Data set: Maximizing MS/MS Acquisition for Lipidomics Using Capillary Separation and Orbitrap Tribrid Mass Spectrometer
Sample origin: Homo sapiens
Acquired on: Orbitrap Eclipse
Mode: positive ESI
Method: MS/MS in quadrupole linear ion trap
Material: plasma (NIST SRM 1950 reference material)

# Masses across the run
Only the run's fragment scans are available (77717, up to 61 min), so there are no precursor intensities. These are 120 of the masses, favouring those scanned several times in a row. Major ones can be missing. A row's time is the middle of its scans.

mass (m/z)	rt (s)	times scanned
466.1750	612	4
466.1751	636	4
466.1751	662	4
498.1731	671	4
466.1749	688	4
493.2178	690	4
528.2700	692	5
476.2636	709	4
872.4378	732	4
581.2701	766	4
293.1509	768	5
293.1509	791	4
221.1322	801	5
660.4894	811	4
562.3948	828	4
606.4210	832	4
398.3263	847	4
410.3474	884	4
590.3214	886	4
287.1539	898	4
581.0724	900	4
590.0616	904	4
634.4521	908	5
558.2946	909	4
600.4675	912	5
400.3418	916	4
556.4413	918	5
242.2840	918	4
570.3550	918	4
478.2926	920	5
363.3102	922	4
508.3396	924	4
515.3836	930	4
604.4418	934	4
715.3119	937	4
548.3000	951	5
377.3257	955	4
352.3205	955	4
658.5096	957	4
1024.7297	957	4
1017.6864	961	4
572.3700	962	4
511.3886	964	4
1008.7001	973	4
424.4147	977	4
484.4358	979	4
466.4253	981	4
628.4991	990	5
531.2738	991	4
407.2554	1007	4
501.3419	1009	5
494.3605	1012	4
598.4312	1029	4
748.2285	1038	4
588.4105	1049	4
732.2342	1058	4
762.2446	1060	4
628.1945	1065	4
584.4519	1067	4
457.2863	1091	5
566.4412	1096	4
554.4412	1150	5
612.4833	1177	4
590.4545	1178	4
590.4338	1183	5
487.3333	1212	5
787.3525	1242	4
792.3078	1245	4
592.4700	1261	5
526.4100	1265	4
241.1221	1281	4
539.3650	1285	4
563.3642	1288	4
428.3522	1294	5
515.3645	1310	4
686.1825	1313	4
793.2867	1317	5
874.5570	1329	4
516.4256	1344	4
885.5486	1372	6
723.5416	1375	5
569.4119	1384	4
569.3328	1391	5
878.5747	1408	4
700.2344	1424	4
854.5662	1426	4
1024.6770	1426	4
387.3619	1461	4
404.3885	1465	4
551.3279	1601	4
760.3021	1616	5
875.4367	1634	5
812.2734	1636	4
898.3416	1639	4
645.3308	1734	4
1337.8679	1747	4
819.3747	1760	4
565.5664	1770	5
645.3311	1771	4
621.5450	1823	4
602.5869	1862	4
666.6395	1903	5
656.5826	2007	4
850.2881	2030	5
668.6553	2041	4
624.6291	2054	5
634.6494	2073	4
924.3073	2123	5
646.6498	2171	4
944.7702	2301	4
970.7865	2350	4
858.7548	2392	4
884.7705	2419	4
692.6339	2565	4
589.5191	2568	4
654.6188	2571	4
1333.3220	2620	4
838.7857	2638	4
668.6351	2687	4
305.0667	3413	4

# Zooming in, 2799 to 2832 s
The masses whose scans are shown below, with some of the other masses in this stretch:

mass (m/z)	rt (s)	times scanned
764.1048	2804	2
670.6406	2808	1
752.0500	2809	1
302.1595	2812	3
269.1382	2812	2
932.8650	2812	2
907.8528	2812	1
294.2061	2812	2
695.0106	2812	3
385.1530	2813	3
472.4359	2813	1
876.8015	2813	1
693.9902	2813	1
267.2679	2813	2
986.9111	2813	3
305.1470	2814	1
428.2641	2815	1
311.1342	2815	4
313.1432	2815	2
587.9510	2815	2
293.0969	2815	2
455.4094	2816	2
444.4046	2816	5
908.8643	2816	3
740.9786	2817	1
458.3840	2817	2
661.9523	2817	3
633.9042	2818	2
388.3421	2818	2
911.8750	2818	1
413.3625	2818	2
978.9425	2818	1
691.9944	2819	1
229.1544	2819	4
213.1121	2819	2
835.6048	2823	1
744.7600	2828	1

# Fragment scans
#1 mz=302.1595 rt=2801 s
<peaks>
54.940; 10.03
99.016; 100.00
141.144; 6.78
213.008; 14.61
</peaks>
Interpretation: Composition C14H24NO6+; not identified further. This scan alone may not settle the call. Some main peaks are unassigned, so the spectrum may be mixed.

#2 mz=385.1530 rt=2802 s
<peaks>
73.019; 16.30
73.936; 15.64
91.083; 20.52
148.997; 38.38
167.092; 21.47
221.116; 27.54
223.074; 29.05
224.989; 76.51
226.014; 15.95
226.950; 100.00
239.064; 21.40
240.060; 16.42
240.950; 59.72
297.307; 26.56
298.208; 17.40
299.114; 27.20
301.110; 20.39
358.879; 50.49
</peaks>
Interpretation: Formula: undetermined. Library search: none.

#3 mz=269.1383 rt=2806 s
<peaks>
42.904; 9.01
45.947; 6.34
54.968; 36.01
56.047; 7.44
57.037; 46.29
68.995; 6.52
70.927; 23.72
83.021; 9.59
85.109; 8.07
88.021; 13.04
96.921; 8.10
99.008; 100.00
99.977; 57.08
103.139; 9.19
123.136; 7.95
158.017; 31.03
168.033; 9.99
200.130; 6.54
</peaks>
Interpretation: Best ion formula, uncertain: C14H21O5+. Some main peaks are unassigned, so the spectrum may be mixed.

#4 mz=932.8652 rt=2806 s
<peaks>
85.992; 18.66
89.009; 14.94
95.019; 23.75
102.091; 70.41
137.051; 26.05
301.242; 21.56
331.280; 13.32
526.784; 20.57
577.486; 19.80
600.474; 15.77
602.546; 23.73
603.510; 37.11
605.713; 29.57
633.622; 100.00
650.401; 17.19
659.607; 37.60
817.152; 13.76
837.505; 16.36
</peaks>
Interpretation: Best ion formula, uncertain: C59H114NO6+.

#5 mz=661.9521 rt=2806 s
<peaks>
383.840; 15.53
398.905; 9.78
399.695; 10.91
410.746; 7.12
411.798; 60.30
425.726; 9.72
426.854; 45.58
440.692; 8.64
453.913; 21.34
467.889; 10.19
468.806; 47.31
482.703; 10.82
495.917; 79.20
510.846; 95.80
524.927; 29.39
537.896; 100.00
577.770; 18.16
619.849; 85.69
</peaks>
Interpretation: Likely inorganic or metal-containing ion. Estimated probability 0.65.

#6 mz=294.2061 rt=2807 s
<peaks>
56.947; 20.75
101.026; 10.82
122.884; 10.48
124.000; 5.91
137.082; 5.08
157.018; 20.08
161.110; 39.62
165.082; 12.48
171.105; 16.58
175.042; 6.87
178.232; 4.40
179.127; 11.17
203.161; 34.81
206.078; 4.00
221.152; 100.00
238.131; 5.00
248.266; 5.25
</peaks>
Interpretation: Best ion formula, uncertain: C17H28NO3+. Some main peaks are unassigned, so the spectrum may be mixed.

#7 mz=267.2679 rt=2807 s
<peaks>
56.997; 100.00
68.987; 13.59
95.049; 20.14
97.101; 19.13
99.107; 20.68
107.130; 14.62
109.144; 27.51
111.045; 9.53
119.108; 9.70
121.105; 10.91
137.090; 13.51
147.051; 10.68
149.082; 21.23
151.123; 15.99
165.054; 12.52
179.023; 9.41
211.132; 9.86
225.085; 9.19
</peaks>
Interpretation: Formula: undetermined. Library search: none.

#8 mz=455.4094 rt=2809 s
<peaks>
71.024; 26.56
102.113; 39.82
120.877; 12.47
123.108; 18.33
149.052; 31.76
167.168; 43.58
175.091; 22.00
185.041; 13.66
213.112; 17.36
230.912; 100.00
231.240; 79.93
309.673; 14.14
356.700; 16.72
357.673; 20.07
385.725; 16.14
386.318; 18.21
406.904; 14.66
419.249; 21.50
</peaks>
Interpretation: Formula: undetermined. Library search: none.

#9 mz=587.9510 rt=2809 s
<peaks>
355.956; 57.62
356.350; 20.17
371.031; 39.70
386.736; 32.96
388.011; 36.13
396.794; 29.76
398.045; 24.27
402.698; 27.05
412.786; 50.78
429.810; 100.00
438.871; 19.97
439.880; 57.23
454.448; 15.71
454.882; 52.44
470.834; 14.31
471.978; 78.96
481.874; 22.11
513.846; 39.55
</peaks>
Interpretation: Likely inorganic or metal-containing ion. Estimated probability 0.65.

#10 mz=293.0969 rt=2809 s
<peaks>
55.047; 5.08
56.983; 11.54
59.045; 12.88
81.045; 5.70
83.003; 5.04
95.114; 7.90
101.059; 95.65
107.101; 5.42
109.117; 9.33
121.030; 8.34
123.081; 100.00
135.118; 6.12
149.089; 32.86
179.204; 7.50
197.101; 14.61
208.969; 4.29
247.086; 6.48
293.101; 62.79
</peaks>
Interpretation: Formula: undetermined. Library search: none.

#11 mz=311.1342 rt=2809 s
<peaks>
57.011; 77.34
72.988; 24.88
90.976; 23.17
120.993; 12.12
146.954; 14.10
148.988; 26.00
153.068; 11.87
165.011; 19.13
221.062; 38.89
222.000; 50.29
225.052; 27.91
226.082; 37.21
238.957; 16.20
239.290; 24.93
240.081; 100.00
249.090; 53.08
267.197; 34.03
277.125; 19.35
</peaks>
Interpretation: Likely siloxane background ion. This scan alone may not settle the call. Estimated probability 0.93.

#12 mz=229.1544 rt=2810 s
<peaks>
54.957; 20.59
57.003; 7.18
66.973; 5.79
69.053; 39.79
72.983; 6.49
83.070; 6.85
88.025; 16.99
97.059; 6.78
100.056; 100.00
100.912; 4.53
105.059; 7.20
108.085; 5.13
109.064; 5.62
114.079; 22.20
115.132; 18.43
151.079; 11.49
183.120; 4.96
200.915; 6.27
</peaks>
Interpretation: Best ion formula, uncertain: C11H21N2O3+. This scan alone may not settle the call. Some main peaks are unassigned, so the spectrum may be mixed.

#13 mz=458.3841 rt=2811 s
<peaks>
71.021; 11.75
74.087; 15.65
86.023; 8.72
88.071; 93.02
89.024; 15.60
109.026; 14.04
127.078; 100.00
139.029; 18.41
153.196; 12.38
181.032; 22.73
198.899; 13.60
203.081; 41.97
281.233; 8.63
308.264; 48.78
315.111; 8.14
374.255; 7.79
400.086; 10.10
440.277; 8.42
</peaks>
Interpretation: Formula: undetermined. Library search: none.

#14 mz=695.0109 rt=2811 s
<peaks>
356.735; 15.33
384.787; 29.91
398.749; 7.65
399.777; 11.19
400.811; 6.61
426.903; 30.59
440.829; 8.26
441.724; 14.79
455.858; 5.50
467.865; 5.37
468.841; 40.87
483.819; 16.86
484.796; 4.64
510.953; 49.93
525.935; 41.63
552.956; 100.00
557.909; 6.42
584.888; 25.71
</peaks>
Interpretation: Likely inorganic or metal-containing ion. Estimated probability 0.65.

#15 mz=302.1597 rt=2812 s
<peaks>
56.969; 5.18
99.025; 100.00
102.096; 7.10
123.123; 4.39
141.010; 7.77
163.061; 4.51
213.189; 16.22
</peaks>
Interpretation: Composition C14H24NO6+; not identified further. This scan alone may not settle the call. Some main peaks are unassigned, so the spectrum may be mixed.

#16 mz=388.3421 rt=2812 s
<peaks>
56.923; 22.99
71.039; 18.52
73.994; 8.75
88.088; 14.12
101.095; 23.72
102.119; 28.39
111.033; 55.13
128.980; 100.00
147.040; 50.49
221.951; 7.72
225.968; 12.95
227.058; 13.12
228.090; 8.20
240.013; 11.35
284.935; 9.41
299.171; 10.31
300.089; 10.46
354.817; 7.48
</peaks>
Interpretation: Best ion formula, uncertain: C22H46NO4+. Some main peaks are unassigned, so the spectrum may be mixed.

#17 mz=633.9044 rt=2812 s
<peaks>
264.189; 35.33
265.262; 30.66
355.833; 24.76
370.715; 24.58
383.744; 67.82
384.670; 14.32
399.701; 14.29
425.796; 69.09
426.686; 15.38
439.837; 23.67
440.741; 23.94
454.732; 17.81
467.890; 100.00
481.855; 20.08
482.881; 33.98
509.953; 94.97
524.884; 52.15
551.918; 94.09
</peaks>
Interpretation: Likely inorganic or metal-containing ion. Estimated probability 0.65.

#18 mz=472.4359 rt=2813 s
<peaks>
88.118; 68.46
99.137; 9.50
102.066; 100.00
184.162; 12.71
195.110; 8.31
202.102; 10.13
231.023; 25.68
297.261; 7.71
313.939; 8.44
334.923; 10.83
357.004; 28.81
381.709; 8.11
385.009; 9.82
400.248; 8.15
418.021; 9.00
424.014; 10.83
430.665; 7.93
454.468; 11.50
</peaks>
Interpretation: Best ion formula, uncertain: C28H58NO4+. Some main peaks are unassigned, so the spectrum may be mixed.

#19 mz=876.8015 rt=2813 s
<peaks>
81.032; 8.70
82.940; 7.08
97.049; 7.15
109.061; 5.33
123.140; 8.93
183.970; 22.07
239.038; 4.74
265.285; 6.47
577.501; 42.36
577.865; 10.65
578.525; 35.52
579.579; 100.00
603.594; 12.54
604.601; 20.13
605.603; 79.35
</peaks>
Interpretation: Best ion formula, uncertain: C55H106NO6+.

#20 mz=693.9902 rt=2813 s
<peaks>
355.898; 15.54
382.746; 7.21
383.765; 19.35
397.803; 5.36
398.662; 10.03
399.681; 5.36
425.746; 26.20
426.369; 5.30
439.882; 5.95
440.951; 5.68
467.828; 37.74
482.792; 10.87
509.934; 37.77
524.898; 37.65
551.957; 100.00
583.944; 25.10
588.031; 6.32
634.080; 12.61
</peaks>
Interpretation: Likely inorganic or metal-containing ion. Estimated probability 0.65.

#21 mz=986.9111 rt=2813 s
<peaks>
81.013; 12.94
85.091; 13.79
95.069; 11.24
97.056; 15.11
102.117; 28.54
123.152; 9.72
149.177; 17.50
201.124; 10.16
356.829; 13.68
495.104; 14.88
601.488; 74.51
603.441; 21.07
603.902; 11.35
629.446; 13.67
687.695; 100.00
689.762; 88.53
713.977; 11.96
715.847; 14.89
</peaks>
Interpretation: Best ion formula, uncertain: C63H120NO6+.

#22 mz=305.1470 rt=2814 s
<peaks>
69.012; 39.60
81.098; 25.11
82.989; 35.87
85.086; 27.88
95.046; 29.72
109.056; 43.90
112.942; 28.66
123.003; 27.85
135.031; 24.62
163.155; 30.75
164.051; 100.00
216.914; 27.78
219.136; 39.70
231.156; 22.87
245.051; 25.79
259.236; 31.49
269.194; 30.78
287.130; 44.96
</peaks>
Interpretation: Best ion formula, uncertain: C14H22N2NaO4+. This ion alone may not settle the call. Some main peaks are unassigned, so the spectrum may be mixed.

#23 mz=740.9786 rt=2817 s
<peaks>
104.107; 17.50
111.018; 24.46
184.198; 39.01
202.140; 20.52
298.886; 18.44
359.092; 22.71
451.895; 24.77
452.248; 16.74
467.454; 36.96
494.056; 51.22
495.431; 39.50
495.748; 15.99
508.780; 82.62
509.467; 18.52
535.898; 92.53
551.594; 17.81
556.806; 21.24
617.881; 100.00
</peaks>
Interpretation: Formula: undetermined. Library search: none.

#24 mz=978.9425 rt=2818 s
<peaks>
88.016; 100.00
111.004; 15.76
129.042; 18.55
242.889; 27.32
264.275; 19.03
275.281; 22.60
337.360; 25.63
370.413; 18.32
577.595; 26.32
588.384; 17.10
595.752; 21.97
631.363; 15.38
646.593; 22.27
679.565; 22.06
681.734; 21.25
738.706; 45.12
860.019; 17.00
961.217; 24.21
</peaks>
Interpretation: Best ion formula, uncertain: C62H124NO6+.

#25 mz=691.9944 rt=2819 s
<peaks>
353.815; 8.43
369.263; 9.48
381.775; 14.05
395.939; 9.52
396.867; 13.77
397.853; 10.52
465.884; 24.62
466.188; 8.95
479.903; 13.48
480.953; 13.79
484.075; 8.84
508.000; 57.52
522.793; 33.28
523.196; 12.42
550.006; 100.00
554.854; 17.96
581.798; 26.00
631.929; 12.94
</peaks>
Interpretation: Likely inorganic or metal-containing ion. Estimated probability 0.65.

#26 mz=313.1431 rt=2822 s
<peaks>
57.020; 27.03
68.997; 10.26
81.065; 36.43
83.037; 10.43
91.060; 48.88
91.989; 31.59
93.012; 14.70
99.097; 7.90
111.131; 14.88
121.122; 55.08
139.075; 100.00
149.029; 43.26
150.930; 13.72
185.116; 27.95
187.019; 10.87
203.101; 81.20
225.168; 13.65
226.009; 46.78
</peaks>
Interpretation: Best ion formula, uncertain: C19H21O4+. Some main peaks are unassigned, so the spectrum may be mixed.

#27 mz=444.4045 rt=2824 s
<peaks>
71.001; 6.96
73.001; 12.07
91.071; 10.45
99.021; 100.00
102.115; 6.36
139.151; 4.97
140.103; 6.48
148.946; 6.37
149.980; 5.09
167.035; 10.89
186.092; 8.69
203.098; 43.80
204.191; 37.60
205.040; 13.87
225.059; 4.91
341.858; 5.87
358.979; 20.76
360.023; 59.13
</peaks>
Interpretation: Best ion formula, uncertain: C26H54NO4+. This scan alone may not settle the call. Some main peaks are unassigned, so the spectrum may be mixed.

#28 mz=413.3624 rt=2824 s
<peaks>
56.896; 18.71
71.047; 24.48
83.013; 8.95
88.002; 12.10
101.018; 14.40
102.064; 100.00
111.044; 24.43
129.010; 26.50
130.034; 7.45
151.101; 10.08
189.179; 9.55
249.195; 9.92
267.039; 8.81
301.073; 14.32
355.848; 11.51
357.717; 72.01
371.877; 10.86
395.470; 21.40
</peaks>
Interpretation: Best ion formula, uncertain: C25H49O4+. Some main peaks are unassigned, so the spectrum may be mixed.

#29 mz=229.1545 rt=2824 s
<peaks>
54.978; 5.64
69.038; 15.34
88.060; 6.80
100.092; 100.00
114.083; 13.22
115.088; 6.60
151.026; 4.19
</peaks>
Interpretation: Best ion formula, uncertain: C11H21N2O3+. This scan alone may not settle the call. Some main peaks are unassigned, so the spectrum may be mixed.

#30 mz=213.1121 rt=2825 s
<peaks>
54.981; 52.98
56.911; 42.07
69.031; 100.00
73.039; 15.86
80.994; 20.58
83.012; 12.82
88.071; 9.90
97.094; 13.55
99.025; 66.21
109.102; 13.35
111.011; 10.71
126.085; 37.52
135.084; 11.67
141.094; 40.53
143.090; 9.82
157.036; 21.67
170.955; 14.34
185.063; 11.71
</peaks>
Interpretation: Formula: undetermined. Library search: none.

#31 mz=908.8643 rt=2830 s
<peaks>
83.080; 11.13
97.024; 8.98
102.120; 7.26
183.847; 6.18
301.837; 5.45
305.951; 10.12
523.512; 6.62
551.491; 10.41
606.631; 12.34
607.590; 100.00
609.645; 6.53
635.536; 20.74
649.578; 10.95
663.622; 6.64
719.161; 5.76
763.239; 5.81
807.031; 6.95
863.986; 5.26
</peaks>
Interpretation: Composition C57H114NO6+; not identified further. Estimated probability 0.95. Class: Glycerolipids.

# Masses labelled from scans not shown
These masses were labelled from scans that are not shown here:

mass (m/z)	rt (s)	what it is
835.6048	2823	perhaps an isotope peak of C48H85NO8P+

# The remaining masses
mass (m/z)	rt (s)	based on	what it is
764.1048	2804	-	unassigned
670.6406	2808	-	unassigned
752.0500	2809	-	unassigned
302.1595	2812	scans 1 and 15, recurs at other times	probably C14H24NO6+ (the spectrum may be mixed) (perhaps background, or a peak's tail)
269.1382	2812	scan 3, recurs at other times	tentatively C14H21O5+ (the spectrum may be mixed) (perhaps background, or a peak's tail)
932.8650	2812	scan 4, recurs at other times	tentatively C59H114NO6+ (perhaps background, or a peak's tail)
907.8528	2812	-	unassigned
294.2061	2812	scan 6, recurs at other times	tentatively C17H28NO3+ (the spectrum may be mixed) (perhaps background, or a peak's tail)
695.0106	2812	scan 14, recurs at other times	probably an inorganic or metal-containing ion (perhaps background, or a peak's tail)
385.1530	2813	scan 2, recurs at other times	unassigned (perhaps background, or a peak's tail)
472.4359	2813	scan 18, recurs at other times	tentatively C28H58NO4+ (the spectrum may be mixed) (perhaps background, or a peak's tail)
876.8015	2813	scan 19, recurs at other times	tentatively C55H106NO6+ (perhaps background, or a peak's tail)
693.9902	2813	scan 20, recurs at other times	probably an inorganic or metal-containing ion (perhaps background, or a peak's tail)
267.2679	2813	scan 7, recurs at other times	unassigned (perhaps background, or a peak's tail)
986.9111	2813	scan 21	tentatively C63H120NO6+
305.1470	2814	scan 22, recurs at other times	tentatively C14H22N2NaO4+ (the spectrum may be mixed) (perhaps background, or a peak's tail)
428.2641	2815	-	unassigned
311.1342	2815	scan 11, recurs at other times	probably a siloxane background ion (perhaps background, or a peak's tail)
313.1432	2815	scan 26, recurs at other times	tentatively C19H21O4+ (the spectrum may be mixed) (perhaps background, or a peak's tail)
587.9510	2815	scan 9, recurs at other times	probably an inorganic or metal-containing ion (perhaps background, or a peak's tail)
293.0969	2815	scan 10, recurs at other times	unassigned (perhaps background, or a peak's tail)
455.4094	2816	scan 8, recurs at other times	unassigned (perhaps background, or a peak's tail)
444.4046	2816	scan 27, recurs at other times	tentatively C26H54NO4+ (the spectrum may be mixed) (perhaps background, or a peak's tail)
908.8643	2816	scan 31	C57H114NO6+
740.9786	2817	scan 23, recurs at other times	unassigned (perhaps background, or a peak's tail)
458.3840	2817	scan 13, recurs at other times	unassigned (perhaps background, or a peak's tail)
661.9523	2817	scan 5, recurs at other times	probably an inorganic or metal-containing ion (perhaps background, or a peak's tail)
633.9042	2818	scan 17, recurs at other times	probably an inorganic or metal-containing ion (perhaps background, or a peak's tail)
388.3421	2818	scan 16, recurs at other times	tentatively C22H46NO4+ (the spectrum may be mixed) (perhaps background, or a peak's tail)
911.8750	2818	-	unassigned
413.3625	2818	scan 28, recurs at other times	tentatively C25H49O4+ (the spectrum may be mixed) (perhaps background, or a peak's tail)
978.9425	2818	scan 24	tentatively C62H124NO6+
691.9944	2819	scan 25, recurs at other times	probably an inorganic or metal-containing ion (perhaps background, or a peak's tail)
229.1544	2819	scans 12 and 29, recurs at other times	tentatively C11H21N2O3+ (the spectrum may be mixed) (perhaps background, or a peak's tail)
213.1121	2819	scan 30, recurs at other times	unassigned (perhaps background, or a peak's tail)
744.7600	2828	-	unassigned